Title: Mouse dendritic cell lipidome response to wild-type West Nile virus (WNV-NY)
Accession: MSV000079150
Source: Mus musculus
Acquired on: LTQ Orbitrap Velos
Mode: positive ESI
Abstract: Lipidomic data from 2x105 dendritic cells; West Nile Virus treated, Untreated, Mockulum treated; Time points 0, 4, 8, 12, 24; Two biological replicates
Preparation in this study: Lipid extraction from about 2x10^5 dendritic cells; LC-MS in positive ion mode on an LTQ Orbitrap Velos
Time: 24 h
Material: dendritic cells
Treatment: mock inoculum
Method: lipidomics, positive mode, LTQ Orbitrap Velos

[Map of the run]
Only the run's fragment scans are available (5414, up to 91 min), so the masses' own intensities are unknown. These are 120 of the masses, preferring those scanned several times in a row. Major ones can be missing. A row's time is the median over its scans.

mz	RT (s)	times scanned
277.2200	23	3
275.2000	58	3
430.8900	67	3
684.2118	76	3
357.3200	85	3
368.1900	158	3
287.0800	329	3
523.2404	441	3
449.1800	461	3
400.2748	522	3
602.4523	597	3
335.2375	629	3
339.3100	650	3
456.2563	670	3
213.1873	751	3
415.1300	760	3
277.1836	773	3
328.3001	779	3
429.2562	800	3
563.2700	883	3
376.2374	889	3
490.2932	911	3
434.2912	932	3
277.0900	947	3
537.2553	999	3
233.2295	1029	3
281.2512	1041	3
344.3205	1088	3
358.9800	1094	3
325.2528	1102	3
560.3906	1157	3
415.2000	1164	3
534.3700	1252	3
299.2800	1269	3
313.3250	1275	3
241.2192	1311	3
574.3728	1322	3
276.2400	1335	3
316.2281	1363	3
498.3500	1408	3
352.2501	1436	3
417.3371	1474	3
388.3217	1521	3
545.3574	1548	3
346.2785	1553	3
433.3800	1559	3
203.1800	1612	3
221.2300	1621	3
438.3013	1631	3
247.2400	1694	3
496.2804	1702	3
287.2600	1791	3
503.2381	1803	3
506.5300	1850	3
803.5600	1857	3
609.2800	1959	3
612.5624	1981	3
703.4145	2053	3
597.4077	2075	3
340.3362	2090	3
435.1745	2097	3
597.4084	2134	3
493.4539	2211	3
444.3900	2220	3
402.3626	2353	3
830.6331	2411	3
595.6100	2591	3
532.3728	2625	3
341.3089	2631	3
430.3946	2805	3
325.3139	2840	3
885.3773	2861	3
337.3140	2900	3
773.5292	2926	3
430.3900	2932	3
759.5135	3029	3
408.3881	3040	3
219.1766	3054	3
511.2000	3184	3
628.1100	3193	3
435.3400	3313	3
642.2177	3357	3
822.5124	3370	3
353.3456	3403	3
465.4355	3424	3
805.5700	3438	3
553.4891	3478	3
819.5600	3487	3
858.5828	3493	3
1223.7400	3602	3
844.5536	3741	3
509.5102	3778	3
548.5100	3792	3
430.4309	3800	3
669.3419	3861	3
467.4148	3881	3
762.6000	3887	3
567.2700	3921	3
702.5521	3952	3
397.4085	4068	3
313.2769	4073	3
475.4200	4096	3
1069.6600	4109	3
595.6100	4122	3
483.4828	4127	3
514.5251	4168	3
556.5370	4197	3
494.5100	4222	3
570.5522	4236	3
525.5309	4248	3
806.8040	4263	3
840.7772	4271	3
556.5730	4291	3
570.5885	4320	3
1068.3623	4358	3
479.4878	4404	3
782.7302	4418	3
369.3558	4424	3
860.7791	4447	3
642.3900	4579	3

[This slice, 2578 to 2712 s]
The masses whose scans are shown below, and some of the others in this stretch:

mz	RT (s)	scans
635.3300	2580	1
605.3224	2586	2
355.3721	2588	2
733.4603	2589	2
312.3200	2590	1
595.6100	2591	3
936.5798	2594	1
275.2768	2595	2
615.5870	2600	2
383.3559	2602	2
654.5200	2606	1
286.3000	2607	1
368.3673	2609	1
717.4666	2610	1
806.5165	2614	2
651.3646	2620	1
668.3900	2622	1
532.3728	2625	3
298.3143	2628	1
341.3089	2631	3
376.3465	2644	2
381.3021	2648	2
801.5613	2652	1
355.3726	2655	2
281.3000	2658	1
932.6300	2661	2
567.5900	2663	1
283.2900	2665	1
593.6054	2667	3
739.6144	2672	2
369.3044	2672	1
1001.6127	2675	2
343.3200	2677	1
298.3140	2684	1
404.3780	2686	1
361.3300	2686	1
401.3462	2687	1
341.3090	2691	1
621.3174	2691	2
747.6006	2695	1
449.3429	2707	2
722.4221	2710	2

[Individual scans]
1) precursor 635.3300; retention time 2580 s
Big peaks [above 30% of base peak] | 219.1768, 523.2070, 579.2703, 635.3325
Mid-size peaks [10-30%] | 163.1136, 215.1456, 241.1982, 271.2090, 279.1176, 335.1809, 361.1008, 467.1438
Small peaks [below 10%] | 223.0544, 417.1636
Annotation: Losses from the precursor: C4H8 to 579.2703. Fragments with one fitting formula: 163.1136 C11H15O+.

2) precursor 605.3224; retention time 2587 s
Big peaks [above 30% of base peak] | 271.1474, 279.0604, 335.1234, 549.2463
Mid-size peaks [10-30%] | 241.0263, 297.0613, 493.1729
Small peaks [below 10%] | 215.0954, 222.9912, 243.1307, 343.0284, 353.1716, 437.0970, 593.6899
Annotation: Ion formula C33H51O6P2+; adduct and structure open. A better scan would help confirm this. Much of the strong signal is not assigned to this ion.

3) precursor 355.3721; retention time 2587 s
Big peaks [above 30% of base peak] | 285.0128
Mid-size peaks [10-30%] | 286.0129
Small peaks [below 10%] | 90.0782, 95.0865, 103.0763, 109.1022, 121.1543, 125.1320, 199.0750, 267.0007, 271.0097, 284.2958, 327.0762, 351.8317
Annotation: Reads as siloxane background ion.

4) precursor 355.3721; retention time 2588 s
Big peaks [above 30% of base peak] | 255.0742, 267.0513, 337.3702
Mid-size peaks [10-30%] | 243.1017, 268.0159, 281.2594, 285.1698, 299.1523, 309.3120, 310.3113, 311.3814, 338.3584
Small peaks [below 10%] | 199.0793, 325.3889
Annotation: Reads as siloxane background ion. A better scan would help confirm this.

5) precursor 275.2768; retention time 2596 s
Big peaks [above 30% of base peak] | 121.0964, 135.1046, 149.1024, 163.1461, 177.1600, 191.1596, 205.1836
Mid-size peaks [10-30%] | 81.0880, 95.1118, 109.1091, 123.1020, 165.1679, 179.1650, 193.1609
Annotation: Ion formula C20H35+; adduct and structure open. A better scan would help confirm this. Much of the strong signal is not assigned to this ion.

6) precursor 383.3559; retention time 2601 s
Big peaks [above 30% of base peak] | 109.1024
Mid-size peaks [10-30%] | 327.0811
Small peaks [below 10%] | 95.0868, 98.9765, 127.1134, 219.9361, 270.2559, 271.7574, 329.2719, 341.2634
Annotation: Ion formula probably C24H47O3+. A better scan would help confirm this.
Assigned peaks: 95.0868 = C7H11+; 109.1024 = C8H13+; 127.1134 = C8H15O+

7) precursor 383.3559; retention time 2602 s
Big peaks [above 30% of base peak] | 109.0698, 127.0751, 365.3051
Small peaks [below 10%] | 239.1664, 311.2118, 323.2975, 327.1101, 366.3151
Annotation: Ion formula probably C24H47O3+. A better scan would help confirm this. Much of the strong signal is not assigned to this ion.

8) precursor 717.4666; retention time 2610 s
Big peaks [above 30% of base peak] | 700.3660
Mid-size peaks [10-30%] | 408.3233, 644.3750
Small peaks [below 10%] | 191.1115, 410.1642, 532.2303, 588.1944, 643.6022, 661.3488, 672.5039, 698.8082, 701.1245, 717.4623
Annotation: Ion formula probably C42H61N4O6+. This ion alone may not settle the call. Much of the strong signal is not assigned to this ion.

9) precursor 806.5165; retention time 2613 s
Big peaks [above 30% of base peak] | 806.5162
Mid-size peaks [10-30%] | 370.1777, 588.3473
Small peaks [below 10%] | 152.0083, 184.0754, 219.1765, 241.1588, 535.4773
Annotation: Tentatively CC(C)Cc1cc(Cn2c(=O)n(Cc3cc(CC(C)C)c(O)c(C(C)(C)C)c3)c(=O)n(Cc3cc(CC(C)C)c(O)c(C(C)(C)C)c3)c2=O)cc(C(C)(C)C)c1O or a related isomer (C48H69N3O6, [M+Na]+).
Assigned peaks: 152.0083 = C3H3N3NaO3+; 184.0754 = C10H11NNaO+; 219.1765 = C15H23O+; 370.1777 = C18H25N3NaO4+; 806.5162 = precursor

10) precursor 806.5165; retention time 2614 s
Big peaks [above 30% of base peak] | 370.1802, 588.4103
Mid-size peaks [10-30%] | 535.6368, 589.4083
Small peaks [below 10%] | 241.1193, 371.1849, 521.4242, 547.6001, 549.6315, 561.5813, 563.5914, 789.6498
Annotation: Ion C48H69N3NaO6+, likely [M+Na]+ of C48H69N3O6; structure open. A better scan would help confirm this.
Assigned peaks: 241.1193 = C9H18N2NaO4+; 370.1802 = C20H24N3O4+

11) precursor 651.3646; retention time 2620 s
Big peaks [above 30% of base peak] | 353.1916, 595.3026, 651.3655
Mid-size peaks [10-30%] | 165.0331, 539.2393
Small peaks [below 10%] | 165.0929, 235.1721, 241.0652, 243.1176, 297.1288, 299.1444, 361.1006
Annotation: Tentative formulas, best first: C35H57O7P2+, score 0.29. Losses from the precursor: C4H8 to 595.3026.

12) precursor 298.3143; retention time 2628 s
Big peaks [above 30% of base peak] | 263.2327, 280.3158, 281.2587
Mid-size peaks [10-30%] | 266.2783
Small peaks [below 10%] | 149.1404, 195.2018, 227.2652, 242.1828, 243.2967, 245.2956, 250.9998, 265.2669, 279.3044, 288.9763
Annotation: Ion formula probably C19H40NO+. A better scan would help confirm this.

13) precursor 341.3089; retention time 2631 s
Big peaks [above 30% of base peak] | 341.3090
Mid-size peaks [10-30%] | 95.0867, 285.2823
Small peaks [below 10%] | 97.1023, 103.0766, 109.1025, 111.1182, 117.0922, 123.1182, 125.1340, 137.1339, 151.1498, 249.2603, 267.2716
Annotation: Likely the lipid MG 18:0 (C21H42O4, [M+H-H2O]+).
Assigned peaks: 95.0867 = C7H11+; 97.1023 = C7H13+; 103.0766 = C5H11O2+; 109.1025 = C8H13+; 111.1182 = C8H15+; 117.0922 = C6H13O2+; 123.1182 = C9H15+; 125.1340 = C9H17+; 137.1339 = C10H17+; 151.1498 = C11H19+; 249.2603 = C18H33+; 267.2716 = C18H35O+; 285.2823 = C18H37O2+; 341.3090 = precursor

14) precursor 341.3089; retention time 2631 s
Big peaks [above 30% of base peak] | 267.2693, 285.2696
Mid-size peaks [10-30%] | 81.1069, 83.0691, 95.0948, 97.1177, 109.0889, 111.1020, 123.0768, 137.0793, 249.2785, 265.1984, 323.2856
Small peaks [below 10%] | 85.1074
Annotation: Ion formula C21H41O3+; adduct and structure open. A better scan would help confirm this. Much of the strong signal is not assigned to this ion.

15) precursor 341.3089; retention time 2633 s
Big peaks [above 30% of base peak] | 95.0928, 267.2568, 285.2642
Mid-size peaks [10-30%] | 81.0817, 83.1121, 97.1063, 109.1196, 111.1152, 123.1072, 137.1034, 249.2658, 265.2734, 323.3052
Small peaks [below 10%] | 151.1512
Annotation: Ion formula C21H41O3+; adduct and structure open. A better scan would help confirm this. Much of the strong signal is not assigned to this ion.

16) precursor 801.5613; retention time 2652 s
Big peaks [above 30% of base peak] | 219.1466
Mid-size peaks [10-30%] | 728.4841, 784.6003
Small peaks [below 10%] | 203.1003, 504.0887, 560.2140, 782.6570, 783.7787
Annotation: Ion formula probably C48H73N4O6+. This ion alone may not settle the call.

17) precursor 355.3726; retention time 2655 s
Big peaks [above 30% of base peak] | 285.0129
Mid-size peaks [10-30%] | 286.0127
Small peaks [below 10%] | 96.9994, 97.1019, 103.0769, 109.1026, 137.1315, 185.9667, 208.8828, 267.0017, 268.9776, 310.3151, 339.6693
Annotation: Reads as siloxane background ion.

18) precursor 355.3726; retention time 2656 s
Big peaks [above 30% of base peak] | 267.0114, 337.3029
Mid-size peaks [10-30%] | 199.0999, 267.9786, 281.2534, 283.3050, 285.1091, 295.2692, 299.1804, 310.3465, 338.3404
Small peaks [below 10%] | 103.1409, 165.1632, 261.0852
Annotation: Reads as siloxane background ion. A better scan would help confirm this.

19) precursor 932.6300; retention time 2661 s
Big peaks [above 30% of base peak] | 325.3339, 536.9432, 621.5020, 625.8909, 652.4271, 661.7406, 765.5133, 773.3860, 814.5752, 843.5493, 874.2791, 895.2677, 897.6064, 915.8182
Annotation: Ion formula probably C49H91NO13P+.

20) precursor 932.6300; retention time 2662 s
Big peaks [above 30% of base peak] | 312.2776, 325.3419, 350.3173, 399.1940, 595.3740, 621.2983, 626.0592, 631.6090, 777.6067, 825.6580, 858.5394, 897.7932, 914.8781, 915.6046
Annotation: Ion formula probably C49H91NO13P+.

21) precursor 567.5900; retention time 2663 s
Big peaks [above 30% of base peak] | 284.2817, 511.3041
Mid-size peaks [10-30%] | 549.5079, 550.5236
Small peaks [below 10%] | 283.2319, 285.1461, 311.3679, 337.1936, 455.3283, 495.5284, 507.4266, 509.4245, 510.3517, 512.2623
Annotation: Ion formula probably C36H75N2O2+. A better scan would help confirm this.

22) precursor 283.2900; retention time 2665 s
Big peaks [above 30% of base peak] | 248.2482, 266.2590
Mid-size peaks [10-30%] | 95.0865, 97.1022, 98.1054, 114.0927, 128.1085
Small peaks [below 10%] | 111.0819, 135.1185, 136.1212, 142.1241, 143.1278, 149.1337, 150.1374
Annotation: Not annotated.

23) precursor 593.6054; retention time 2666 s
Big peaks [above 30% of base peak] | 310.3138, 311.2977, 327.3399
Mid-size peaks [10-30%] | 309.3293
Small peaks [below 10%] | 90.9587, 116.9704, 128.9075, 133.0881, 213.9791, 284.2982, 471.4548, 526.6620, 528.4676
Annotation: Ion formula probably C38H77N2O2+. A better scan would help confirm this.
Candidates for C38H76N2O2 [M+H]+, with the chance of each: CCCCCCCCCCCCCCCCCC(=O)NCCNC(=O)CCCCCCCCCCCCCCCCC (0.42); CC(C)CCCCCCCCCCCCCCC(=O)NCCNC(=O)CCCCCCCCCCCCCCC(C)C (0.07); none of these (0.51)
Assigned peaks: 284.2982 = C18H38NO+; 309.3293 = C20H41N2+; 310.3138 = C20H40NO+; 311.2977 = C20H39O2+; 327.3399 = C20H43N2O+

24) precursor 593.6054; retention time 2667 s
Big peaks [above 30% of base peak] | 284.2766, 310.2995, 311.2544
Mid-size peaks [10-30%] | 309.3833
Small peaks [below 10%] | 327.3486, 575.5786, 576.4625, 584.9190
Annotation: Ion formula probably C38H77N2O2+. A better scan would help confirm this.

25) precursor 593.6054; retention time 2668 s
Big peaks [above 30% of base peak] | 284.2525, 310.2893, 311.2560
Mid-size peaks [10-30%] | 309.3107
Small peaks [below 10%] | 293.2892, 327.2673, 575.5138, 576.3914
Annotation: Tentatively CCCCCCCCCCCCCCCCCC(=O)NCCNC(=O)CCCCCCCCCCCCCCCCC or a related isomer (C38H76N2O2, [M+H]+). A better scan would help confirm this.
Assigned peaks: 284.2525 = C21H32+•

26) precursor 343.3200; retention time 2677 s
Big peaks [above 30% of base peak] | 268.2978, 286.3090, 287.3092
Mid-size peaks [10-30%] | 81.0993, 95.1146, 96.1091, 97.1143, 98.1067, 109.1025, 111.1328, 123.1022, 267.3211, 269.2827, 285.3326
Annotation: Fragments with one fitting formula: 109.1025 C8H13+.

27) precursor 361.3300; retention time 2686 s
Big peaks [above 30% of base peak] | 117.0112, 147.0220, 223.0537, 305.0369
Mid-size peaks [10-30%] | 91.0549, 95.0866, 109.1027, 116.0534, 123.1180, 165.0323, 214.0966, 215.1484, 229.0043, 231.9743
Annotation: Fragments with one fitting formula: 123.1180 C9H15+, 109.1027 C8H13+, 95.0866 C7H11+, 91.0549 C7H7+. Possible markers: 91.0549 (benzyl or tropylium).

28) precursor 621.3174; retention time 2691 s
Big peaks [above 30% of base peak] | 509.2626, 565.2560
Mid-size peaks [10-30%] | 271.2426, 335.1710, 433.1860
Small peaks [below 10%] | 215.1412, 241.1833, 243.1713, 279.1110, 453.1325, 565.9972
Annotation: Ion C33H51O7P2+, likely [M+H]+ of C33H50O7P2; structure open. A better scan would help confirm this.
Candidates for C33H50O7P2 [M+H]+, with the chance of each: CC(C)(C)c1ccc(OP2OCC3(CO2)COP(=O)(Oc2ccc(C(C)(C)C)cc2C(C)(C)C)OC3)c(C(C)(C)C)c1 (0.29); CC(C)(C)c1ccc(OP2(=O)OCC3(CO2)COP(=O)(c2ccc(C(C)(C)C)cc2C(C)(C)C)OC3)c(C(C)(C)C)c1 (in silico) (0.03); none of these (0.68)
Assigned peaks: 241.1833 = C14H25O3+; 509.2626 = C27H43O5P2+; 565.2560 = C29H43O7P2+

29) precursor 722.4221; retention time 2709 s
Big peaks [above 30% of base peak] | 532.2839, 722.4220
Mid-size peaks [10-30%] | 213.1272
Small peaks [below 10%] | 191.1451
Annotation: Ion C42H57N3NaO6+, likely [M+Na]+ of C42H57N3O6; structure open.
Assigned peaks: 191.1451 = C13H19O+; 213.1272 = C13H18NaO+; 532.2839 = C29H39N3NaO5+; 722.4220 = precursor

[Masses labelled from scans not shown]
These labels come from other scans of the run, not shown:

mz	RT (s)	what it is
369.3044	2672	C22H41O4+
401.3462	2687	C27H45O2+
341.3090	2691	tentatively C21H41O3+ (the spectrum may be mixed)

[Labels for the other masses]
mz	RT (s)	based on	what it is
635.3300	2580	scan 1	unlabelled
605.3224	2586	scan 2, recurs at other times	probably C33H51O6P2+ (the spectrum may be mixed) (perhaps background, or a peak's tail)
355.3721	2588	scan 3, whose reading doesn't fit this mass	unlabelled
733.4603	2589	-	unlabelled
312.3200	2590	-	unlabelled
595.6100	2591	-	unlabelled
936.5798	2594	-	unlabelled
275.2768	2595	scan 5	probably C20H35+ (the spectrum may be mixed)
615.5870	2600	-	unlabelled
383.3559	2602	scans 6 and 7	tentatively C24H47O3+
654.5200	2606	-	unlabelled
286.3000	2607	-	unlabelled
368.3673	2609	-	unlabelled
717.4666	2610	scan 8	tentatively C42H61N4O6+ (the spectrum may be mixed)
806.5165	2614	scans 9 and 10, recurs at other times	tentatively CC(C)Cc1cc(Cn2c(=O)n(Cc3cc(CC(C)C)c(O)c(C(C)(C)C)c3)c(=O)n(Cc3cc(CC(C)C)c(O)c(C(C)(C)C)c3)c2=O)cc(C(C)(C)C)c1O or an isomer, C48H69N3O6 [M+Na]+, usually a lab contaminant (perhaps background, or a peak's tail)
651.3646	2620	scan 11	unlabelled
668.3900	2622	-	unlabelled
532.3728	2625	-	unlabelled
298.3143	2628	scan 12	tentatively C19H40NO+
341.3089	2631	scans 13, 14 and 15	likely MG 18:0, C21H42O4 [M+H-H2O]+
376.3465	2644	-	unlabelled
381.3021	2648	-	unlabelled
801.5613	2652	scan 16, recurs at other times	tentatively C48H73N4O6+ (perhaps background, or a peak's tail)
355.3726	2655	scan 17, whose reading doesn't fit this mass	unlabelled
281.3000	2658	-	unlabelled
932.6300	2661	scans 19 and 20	tentatively C49H91NO13P+
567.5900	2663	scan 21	tentatively C36H75N2O2+
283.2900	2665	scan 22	unlabelled
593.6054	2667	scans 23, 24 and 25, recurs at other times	tentatively CCCCCCCCCCCCCCCCCC(=O)NCCNC(=O)CCCCCCCCCCCCCCCCC or an isomer, C38H76N2O2 [M+H]+, usually a lab contaminant (perhaps background, or a peak's tail)
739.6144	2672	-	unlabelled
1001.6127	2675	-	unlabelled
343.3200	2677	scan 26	unlabelled
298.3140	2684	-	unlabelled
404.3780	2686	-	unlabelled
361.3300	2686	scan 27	unlabelled
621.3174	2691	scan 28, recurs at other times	probably C33H50O7P2 [M+H]+ (perhaps background, or a peak's tail)
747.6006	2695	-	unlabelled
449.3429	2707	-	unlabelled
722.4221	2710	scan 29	probably C42H57N3O6 [M+Na]+